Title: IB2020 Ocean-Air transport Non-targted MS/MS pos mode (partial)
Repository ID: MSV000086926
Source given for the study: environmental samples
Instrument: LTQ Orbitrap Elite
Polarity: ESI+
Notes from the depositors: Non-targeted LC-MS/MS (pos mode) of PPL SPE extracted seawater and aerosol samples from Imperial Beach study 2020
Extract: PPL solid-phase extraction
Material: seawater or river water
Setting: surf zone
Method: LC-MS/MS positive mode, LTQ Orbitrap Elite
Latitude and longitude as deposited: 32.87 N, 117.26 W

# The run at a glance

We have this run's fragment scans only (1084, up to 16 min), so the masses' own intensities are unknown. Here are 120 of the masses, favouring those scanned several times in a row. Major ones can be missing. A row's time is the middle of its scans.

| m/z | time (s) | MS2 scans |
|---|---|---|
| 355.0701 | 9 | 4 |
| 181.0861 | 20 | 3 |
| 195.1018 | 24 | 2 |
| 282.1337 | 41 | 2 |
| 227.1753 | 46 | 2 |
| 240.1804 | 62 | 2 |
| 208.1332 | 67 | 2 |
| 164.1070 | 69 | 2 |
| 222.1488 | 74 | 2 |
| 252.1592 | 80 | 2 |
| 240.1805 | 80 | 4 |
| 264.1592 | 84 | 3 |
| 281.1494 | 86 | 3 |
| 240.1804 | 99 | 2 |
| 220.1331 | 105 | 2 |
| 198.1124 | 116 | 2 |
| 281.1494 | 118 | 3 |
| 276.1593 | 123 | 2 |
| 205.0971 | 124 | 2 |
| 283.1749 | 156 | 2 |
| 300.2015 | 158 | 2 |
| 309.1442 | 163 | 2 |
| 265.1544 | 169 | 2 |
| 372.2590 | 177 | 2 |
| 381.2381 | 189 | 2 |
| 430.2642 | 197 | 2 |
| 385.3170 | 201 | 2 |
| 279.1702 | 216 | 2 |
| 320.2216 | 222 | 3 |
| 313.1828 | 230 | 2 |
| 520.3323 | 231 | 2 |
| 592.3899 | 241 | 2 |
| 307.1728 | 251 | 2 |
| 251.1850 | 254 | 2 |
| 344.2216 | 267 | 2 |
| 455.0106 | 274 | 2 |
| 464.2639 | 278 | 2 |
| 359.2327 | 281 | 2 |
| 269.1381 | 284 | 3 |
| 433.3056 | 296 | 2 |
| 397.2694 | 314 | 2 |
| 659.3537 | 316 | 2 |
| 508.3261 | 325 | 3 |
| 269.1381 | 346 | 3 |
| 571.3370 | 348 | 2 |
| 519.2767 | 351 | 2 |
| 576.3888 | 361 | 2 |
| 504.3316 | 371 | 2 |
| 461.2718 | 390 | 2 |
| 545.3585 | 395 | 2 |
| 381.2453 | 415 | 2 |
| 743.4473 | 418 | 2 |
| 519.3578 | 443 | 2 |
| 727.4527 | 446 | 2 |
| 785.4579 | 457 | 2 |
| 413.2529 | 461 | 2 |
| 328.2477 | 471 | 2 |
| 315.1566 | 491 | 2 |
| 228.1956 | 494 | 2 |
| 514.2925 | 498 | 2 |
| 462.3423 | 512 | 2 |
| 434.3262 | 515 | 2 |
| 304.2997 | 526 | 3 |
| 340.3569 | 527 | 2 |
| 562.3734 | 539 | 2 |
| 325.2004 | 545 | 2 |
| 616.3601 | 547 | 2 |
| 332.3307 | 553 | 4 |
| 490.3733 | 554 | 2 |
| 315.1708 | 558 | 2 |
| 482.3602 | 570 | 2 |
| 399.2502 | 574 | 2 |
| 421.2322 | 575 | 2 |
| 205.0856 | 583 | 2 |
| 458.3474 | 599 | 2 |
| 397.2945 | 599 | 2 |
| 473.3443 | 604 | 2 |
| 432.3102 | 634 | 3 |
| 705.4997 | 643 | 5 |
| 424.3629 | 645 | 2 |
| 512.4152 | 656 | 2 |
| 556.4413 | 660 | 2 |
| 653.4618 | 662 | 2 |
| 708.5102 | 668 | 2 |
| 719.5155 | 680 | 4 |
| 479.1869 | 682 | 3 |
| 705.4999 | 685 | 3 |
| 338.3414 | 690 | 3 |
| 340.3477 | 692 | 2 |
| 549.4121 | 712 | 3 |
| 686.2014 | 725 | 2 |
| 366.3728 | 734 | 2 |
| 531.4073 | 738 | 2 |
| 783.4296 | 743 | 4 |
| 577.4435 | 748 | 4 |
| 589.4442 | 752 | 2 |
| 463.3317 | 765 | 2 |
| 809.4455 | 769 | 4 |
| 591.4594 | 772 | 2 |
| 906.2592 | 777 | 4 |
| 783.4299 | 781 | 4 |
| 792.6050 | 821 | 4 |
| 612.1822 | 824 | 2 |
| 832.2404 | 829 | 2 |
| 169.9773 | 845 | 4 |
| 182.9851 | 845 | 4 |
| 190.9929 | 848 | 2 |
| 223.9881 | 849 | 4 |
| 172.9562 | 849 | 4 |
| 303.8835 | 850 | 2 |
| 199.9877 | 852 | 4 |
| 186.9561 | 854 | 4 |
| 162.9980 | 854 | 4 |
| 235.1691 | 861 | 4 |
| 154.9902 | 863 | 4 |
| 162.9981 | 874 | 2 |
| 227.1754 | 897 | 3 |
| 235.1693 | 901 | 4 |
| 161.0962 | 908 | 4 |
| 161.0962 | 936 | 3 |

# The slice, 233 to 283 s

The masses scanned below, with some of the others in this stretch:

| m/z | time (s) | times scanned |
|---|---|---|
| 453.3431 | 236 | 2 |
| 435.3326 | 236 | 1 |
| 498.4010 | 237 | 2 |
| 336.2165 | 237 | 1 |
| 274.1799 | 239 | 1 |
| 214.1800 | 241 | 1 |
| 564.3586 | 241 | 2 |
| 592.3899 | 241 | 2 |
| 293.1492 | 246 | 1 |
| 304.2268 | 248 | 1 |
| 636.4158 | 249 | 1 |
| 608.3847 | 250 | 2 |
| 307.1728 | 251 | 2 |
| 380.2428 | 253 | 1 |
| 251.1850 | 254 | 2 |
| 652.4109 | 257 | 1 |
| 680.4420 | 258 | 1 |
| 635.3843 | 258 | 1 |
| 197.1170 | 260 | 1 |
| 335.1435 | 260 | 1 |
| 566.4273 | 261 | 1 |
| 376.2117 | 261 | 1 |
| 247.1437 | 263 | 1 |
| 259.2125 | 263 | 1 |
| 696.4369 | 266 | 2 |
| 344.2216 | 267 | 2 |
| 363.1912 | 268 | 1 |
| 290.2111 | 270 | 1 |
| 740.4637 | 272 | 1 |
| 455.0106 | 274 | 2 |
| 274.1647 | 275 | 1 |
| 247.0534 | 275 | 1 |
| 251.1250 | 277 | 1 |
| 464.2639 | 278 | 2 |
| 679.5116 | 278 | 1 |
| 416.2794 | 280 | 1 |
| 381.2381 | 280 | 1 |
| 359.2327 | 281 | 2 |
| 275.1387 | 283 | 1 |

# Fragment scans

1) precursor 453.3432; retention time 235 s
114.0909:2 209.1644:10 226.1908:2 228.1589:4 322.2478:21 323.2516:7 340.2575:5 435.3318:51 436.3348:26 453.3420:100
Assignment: Tentatively O=C1CCCCCNC(=O)CCCCCNC(=O)CCCCCNC(=O)CCCCCN1 (C24H44N4O4, [M+H]+). Class: Lactams.
Ranked candidates for C24H44N4O4 [M+H]+:
- O=C1CCCCCNC(=O)CCCCCNC(=O)CCCCCNC(=O)CCCCCN1 65%
- not listed 35%
Peak formulas, by exact mass:
- 114.0909 C6H12NO+
- 209.1644 C12H21N2O+
- 226.1908 C12H24N3O+
- 228.1589 C12H22NO3+
- 322.2478 C18H32N3O2+
- 340.2575 C18H34N3O3+
- 435.3318 C24H43N4O3+
- 453.3420 C24H45N4O4+ (precursor)

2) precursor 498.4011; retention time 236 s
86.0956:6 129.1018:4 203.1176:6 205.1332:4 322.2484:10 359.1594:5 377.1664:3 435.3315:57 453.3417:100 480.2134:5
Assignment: Losses from the precursor: C2H7N to 453.3417. Low-mass fragments fit 86.0956 C5H12N+.

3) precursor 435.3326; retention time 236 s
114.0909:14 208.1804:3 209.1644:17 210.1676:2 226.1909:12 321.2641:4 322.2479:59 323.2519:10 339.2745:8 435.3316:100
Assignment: Elutes with scan 1, and together they fit one molecule, C24H44N4O4, as [M+H]+ there and [M+H-H2O]+ here. That would make the ion C24H43N4O3+.
Peak formulas, by exact mass:
- 114.0909 C6H12NO+
- 208.1804 C12H22N3+
- 209.1644 C12H21N2O+
- 226.1909 C12H24N3O+
- 321.2641 C18H33N4O+
- 322.2479 C18H32N3O2+
- 339.2745 C18H35N4O2+
- 435.3316 C24H43N4O3+ (precursor)

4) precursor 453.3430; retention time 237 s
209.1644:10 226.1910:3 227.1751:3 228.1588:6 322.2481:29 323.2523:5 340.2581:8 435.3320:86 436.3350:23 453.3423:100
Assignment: Composition C24H45N4O4+; not identified further. Class: Lactams.
Peak formulas, by exact mass:
- 209.1644 C12H21N2O+
- 228.1588 C12H22NO3+
- 322.2481 C18H32N3O2+
- 340.2581 C18H34N3O3+
- 435.3320 C24H43N4O3+
- 453.3423 C24H45N4O4+ (precursor)

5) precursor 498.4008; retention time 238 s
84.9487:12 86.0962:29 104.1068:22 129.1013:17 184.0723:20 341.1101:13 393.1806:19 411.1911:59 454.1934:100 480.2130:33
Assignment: Low-mass fragments fit 129.1013 C6H13N2O+, 104.1068 C5H14NO+, 86.0962 C5H12N+. Possible markers: 104.1068 (choline).

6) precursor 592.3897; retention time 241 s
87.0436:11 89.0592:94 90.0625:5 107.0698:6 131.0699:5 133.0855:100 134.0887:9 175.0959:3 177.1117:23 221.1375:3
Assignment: Ion C26H58NO13+, likely [M+NH4]+ of C26H54O13; structure open. Class: Organooxygen compounds.
Ranked candidates for C26H54O13 [M+NH4]+:
- CCOCCOCCOCCOCCOCCOCCOCCOCCOCCOCCOCCOCCO 43%
- OCCOCCOCCOCCOCCOCCCCOCCOCCOCCOCCOCCOCCO 5%
- not listed 52%
Peak formulas, by exact mass:
- 87.0436 C4H7O2+
- 89.0592 C4H9O2+
- 107.0698 C4H11O3+
- 131.0699 C6H11O3+
- 133.0855 C6H13O3+
- 177.1117 C8H17O4+

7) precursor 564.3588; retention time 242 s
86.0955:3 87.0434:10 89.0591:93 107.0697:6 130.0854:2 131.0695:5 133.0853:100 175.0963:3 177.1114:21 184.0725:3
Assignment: [M+NH4]+ of C24H50O13. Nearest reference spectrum dodecaethylene glycol, OCCOCCOCCOCCOCCOCCOCCOCCOCCOCCOCCOCCO; the fit is partial, so an isomer is as likely. Class: Organic oxygen compounds / Organooxygen compounds.
Peak formulas, by exact mass:
- 87.0434 C4H7O2+
- 89.0591 C4H9O2+
- 131.0695 C6H11O3+
- 133.0853 C6H13O3+
- 175.0963 C8H15O4+
- 177.1114 C8H17O4+

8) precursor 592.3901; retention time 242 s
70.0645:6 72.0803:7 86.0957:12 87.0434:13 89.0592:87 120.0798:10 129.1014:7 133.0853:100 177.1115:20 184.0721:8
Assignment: Ion C26H58NO13+, likely [M+NH4]+ of C26H54O13; structure open. Class: Organooxygen compounds.
Ranked candidates for C26H54O13 [M+NH4]+:
- CCOCCOCCOCCOCCOCCOCCOCCOCCOCCOCCOCCOCCO 16%
- OCCOCCOCCOCCOCCOCCCCOCCOCCOCCOCCOCCOCCO 9%
- not listed 75%
Peak formulas, by exact mass:
- 87.0434 C4H7O2+
- 89.0592 C4H9O2+
- 133.0853 C6H13O3+
- 177.1115 C8H17O4+

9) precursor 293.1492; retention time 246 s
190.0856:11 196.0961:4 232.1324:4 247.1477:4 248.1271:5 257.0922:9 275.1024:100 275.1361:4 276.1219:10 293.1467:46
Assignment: Best ion formula, uncertain: C15H21N2O4+. The call may need more than this one scan.

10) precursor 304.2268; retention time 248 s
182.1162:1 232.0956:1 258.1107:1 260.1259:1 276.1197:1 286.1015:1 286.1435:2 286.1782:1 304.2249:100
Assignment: Best ion formula, uncertain: C19H30NO2+.

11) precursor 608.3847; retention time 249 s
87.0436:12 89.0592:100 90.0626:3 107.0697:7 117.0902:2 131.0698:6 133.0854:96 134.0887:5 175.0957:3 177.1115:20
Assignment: Tentative: HO-PEG13-OH (C26H54O14, [M+NH4]+), O(CCO)CCOCCOCCOCCOCCOCCOCCOCCOCCOCCOCCOCCO, or a close isomer.
Peak formulas, by exact mass:
- 87.0436 C4H7O2+
- 89.0592 C4H9O2+
- 117.0902 C6H13O2+
- 133.0854 C6H13O3+
- 177.1115 C8H17O4+

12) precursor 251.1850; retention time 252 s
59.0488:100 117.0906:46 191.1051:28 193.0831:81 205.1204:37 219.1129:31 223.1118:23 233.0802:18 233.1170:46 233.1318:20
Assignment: Composition C12H27O5+; not identified further. This scan alone may not settle the call.

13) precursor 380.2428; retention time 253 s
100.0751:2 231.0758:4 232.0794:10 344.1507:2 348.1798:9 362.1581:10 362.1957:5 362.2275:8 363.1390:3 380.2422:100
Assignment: Best ion formula, uncertain: C21H34NO5+.

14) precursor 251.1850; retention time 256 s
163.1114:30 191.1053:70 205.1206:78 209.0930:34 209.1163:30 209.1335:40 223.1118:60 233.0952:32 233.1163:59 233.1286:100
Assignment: Composition C12H27O5+; not identified further. This scan alone may not settle the call.

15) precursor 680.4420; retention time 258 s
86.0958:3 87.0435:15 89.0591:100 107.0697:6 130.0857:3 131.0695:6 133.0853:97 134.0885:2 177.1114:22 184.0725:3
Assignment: Ion C30H66NO15+, likely [M+NH4]+ of C30H62O15; structure open. Class: Organooxygen compounds.
Ranked candidates for C30H62O15 [M+NH4]+:
- CCOCCOCCOCCOCCOCCOCCOCCOCCOCCOCCOCCOCCOCCOCCO 43%
- OCCOCCOCCOCCOCCOCCOCCCCOCCOCCOCCOCCOCCOCCOCCO 17%
- not listed 40%
Peak formulas, by exact mass:
- 87.0435 C4H7O2+
- 89.0591 C4H9O2+
- 107.0697 C4H11O3+
- 131.0695 C6H11O3+
- 133.0853 C6H13O3+
- 177.1114 C8H17O4+

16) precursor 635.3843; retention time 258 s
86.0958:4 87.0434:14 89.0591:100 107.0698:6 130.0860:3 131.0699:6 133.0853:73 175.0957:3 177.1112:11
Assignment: Likely HO-PEG14-OH, OCCOCCOCCOCCOCCOCCOCCOCCOCCOCCOCCOCCOCCOCCO (C28H58O15, [M+H]+). Class: Organooxygen compounds.
Ranked candidates for C28H58O15 [M+H]+:
- HO-PEG14-OH, OCCOCCOCCOCCOCCOCCOCCOCCOCCOCCOCCOCCOCCOCCO 83%
- not listed 17%
Peak formulas, by exact mass:
- 87.0434 C4H7O2+
- 89.0591 C4H9O2+ (piece *CCOCCO)
- 107.0698 C4H11O3+ (piece *OCCOCCO)
- 131.0699 C6H11O3+
- 133.0853 C6H13O3+ (piece *CCOCCOCCO)
- 177.1112 C8H17O4+ (piece *CCOCCOCCOCCO)

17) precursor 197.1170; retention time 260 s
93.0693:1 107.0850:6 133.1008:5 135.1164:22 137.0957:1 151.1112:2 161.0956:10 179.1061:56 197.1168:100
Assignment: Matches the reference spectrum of Loliolide. Formula C11H16O3, ion [M+H]+, structure CC1(C)CC(O)CC2(C)OC(=O)C=C12. Class: Organoheterocyclic compounds / Benzofurans.
Peak formulas, by exact mass:
- 93.0693 C7H9+
- 107.0850 C8H11+
- 133.1008 C10H13+
- 135.1164 C10H15+
- 137.0957 C9H13O+
- 151.1112 C10H15O+
- 161.0956 C11H13O+
- 179.1061 C11H15O2+
- 197.1168 C11H17O3+ (precursor)

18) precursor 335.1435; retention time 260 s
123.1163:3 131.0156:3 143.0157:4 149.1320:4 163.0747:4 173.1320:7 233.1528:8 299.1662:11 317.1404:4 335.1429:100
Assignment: Losses from the precursor: HCl to 299.1662. Low-mass fragments fit 173.1320 C13H17+, 149.1320 C11H17+, 123.1163 C9H15+.

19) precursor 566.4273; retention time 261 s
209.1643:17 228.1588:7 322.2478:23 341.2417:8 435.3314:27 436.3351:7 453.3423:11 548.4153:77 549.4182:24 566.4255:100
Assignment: Ion C30H56N5O5+, likely [M+H]+ of C30H55N5O5; structure open.
Ranked candidates for C30H55N5O5 [M+H]+:
- O=C1CCCCCNC(=O)CCCCCNC(=O)CCCCCNC(=O)CCCCCNC(=O)CCCCCN1 45%
- not listed 55%
Peak formulas, by exact mass:
- 209.1643 C12H21N2O+
- 228.1588 C12H22NO3+
- 322.2478 C18H32N3O2+
- 341.2417 C18H33N2O4+
- 435.3314 C24H43N4O3+
- 453.3423 C24H45N4O4+
- 548.4153 C30H54N5O4+
- 566.4255 C30H56N5O5+ (precursor)

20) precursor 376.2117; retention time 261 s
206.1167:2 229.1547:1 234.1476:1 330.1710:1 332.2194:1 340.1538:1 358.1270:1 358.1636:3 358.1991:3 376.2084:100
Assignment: Composition C21H30NO5+; not identified further. Another ion of the same compound would help confirm this.

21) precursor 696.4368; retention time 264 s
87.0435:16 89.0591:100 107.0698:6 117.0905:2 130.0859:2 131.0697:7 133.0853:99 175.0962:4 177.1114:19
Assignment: Likely HO-PEG15-OH, OCCOCCOCCOCCOCCOCCOCCOCCOCCOCCOCCOCCOCCOCCOCCO (C30H62O16, [M+NH4]+). Class: Organooxygen compounds.
Ranked candidates for C30H62O16 [M+NH4]+:
- HO-PEG15-OH, OCCOCCOCCOCCOCCOCCOCCOCCOCCOCCOCCOCCOCCOCCOCCO 89%
- not listed 11%
Peak formulas, by exact mass:
- 87.0435 C4H7O2+
- 89.0591 C4H9O2+ (piece *CCOCCO)
- 107.0698 C4H11O3+ (piece *OCCOCCO)
- 131.0697 C6H11O3+
- 133.0853 C6H13O3+ (piece *CCOCCOCCO)
- 175.0962 C8H15O4+
- 177.1114 C8H17O4+ (piece *CCOCCOCCOCCO)

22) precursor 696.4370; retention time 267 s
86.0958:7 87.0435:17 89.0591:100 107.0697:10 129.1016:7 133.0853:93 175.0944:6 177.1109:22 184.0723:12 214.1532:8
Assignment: Likely HO-PEG15-OH, OCCOCCOCCOCCOCCOCCOCCOCCOCCOCCOCCOCCOCCOCCOCCO (C30H62O16, [M+NH4]+). Class: Organooxygen compounds.
Ranked candidates for C30H62O16 [M+NH4]+:
- HO-PEG15-OH, OCCOCCOCCOCCOCCOCCOCCOCCOCCOCCOCCOCCOCCOCCOCCO 86%
- not listed 14%
Peak formulas, by exact mass:
- 87.0435 C4H7O2+
- 89.0591 C4H9O2+ (piece *CCOCCO)
- 107.0697 C4H11O3+ (piece *OCCOCCO)
- 133.0853 C6H13O3+ (piece *CCOCCOCCO)
- 177.1109 C8H17O4+ (piece *CCOCCOCCOCCO)

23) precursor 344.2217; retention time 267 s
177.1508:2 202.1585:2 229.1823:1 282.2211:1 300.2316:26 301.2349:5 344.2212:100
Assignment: Composition C21H30NO3+; not identified further. Class: Pyridines and derivatives.
Peak formulas, by exact mass:
- 202.1585 C14H20N+
- 300.2316 C20H30NO+
- 344.2212 C21H30NO3+ (precursor)

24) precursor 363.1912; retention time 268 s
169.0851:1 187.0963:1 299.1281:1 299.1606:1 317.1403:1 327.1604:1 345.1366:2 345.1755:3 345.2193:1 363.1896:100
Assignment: Low-mass fragments fit 169.0851 C9H13O3+.

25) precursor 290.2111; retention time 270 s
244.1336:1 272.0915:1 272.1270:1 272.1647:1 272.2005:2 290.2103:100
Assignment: Composition C18H28NO2+; not identified further.

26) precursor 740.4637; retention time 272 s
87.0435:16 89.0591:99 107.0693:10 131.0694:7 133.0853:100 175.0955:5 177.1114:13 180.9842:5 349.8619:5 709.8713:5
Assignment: Likely HO-PEG16-OH, OCCOCCOCCOCCOCCOCCOCCOCCOCCOCCOCCOCCOCCOCCOCCOCCO (C32H66O17, [M+NH4]+). Class: Organooxygen compounds.
Ranked candidates for C32H66O17 [M+NH4]+:
- HO-PEG16-OH, OCCOCCOCCOCCOCCOCCOCCOCCOCCOCCOCCOCCOCCOCCOCCOCCO 82%
- not listed 18%
Peak formulas, by exact mass:
- 87.0435 C4H7O2+
- 89.0591 C4H9O2+ (piece *CCOCCO)
- 107.0693 C4H11O3+ (piece *OCCOCCO)
- 131.0694 C6H11O3+
- 133.0853 C6H13O3+ (piece *CCOCCOCCO)
- 175.0955 C8H15O4+
- 177.1114 C8H17O4+ (piece *CCOCCOCCOCCO)

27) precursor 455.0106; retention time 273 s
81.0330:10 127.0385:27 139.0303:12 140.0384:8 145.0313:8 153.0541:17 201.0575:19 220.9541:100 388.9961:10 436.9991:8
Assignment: Low-mass fragments fit 153.0541 C8H9O3+, 127.0385 C6H7O3+, 81.0330 C5H5O+.

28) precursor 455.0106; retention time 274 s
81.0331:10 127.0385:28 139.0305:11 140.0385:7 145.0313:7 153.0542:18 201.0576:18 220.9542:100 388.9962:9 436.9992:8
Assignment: Low-mass fragments fit 153.0542 C8H9O3+, 127.0385 C6H7O3+, 81.0331 C5H5O+.

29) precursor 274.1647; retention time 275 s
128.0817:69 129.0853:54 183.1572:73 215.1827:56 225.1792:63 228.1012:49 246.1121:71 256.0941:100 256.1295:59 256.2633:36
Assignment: Low-mass fragments fit 128.0817 C5H10N3O+.

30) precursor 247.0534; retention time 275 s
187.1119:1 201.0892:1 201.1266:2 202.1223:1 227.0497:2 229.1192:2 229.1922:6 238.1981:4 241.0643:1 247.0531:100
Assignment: Not annotated.

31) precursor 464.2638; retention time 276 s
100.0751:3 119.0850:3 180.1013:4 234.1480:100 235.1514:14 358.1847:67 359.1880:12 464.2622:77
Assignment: Best ion formula, uncertain: C25H38NO7+.
Peak formulas, by exact mass:
- 234.1480 C14H20NO2+
- 358.1847 C17H28NO7+
- 464.2622 C25H38NO7+ (precursor)

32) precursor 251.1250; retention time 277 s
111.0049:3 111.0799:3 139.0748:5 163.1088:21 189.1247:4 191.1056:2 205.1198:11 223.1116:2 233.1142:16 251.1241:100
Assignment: Ion C12H20NaO4+, likely [M+Na]+ of C12H20O4; structure open.
Peak formulas, by exact mass:
- 111.0049 C3H4NaO3+
- 111.0799 C7H11O+
- 139.0748 C8H11O2+
- 163.1088 C9H16NaO+
- 189.1247 C11H18NaO+
- 191.1056 C12H15O2+
- 205.1198 C11H18NaO2+
- 233.1142 C12H18NaO3+
- 251.1241 C12H20NaO4+ (precursor)

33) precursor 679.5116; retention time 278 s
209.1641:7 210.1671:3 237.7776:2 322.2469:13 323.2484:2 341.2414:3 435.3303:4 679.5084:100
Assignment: Best ion formula, uncertain: C36H67N6O6+. This scan alone may not settle the call.
Peak formulas, by exact mass:
- 209.1641 C12H21N2O+
- 322.2469 C18H32N3O2+
- 341.2414 C18H33N2O4+
- 435.3303 C24H43N4O3+
- 679.5084 C36H67N6O6+ (precursor)

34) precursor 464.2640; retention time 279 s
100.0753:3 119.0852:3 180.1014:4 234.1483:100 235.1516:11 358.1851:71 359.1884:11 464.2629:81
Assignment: Best ion formula, uncertain: C25H38NO7+.
Peak formulas, by exact mass:
- 234.1483 C14H20NO2+
- 358.1851 C17H28NO7+
- 464.2629 C25H38NO7+ (precursor)

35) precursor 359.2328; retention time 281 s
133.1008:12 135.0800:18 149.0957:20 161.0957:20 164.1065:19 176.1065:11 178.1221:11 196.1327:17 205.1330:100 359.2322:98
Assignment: Composition C21H31N2O3+; not identified further.
Peak formulas, by exact mass:
- 133.1008 C10H13+
- 135.0800 C9H11O+
- 149.0957 C10H13O+
- 161.0957 C11H13O+
- 164.1065 C10H14NO+
- 176.1065 C11H14NO+
- 178.1221 C11H16NO+
- 196.1327 C11H18NO2+
- 205.1330 C12H17N2O+
- 359.2322 C21H31N2O3+ (precursor)

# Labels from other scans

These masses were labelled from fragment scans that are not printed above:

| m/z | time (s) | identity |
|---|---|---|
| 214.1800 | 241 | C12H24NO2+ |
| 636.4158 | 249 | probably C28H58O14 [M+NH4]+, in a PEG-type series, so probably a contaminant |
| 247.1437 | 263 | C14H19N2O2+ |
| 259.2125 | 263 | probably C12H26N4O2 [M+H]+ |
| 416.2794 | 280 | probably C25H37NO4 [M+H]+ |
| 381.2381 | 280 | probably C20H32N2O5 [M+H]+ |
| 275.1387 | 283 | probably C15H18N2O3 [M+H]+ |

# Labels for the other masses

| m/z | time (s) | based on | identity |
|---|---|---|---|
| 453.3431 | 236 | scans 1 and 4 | tentatively O=C1CCCCCNC(=O)CCCCCNC(=O)CCCCCNC(=O)CCCCCN1, C24H44N4O4 [M+H]+, usually a lab contaminant |
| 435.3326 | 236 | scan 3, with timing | probably [M+H-H2O]+ of the molecule that gives 453.3431 (tentatively O=C1CCCCCNC(=O)CCCCCNC(=O)CCCCCNC(=O)CCCCCN1), usually a lab contaminant |
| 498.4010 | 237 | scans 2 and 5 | not assigned |
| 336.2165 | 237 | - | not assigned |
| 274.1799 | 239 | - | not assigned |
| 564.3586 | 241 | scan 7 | tentatively dodecaethylene glycol or an isomer, C24H50O13 [M+NH4]+, usually a lab contaminant |
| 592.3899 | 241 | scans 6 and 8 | probably C26H54O13 [M+NH4]+, in a PEG-type series, so probably a contaminant |
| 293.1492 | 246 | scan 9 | tentatively C15H21N2O4+ |
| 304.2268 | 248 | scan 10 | tentatively C19H30NO2+ |
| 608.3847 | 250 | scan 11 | tentatively HO-PEG13-OH or an isomer, C26H54O14 [M+NH4]+, usually a lab contaminant |
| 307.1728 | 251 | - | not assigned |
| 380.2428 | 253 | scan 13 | tentatively C21H34NO5+ |
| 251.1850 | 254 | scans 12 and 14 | probably C12H27O5+ |
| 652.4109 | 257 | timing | probably [M+NH4]+ of the molecule that gives 635.3843 (likely HO-PEG14-OH), usually a lab contaminant |
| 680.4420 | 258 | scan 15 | probably C30H62O15 [M+NH4]+, in a PEG-type series, so probably a contaminant |
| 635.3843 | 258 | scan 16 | likely HO-PEG14-OH, C28H58O15 [M+H]+, usually a lab contaminant |
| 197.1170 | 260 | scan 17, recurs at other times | putatively Loliolide, C11H16O3 [M+H]+ (perhaps background, or a peak's tail) |
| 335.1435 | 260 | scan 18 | not assigned |
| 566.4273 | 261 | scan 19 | probably C30H55N5O5 [M+H]+ |
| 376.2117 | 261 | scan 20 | probably C21H30NO5+ |
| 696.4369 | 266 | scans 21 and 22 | likely HO-PEG15-OH, C30H62O16 [M+NH4]+, usually a lab contaminant |
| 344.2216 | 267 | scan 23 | C21H30NO3+ |
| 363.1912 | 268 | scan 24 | not assigned |
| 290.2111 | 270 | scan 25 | probably C18H28NO2+ |
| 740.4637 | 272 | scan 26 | likely HO-PEG16-OH, C32H66O17 [M+NH4]+, usually a lab contaminant |
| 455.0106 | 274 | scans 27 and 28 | not assigned |
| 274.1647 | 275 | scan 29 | not assigned |
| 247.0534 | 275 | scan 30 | not assigned |
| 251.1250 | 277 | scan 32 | probably C12H20O4 [M+Na]+ |
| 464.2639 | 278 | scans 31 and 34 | tentatively C25H38NO7+ |
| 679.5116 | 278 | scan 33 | tentatively C36H67N6O6+ |
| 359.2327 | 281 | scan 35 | C21H31N2O3+ |

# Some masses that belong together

- At 236 s, 2 masses probably come from one molecule, tentatively O=C1CCCCCNC(=O)CCCCCNC(=O)CCCCCNC(=O)CCCCCN1 (C24H44N4O4), usually a lab contaminant: 453.3431 [M+H]+ and 435.3326 [M+H-H2O]+.
- At 258 s, 2 masses probably come from one molecule, likely HO-PEG14-OH (C28H58O15), usually a lab contaminant: 635.3843 [M+H]+ and 652.4109 [M+NH4]+.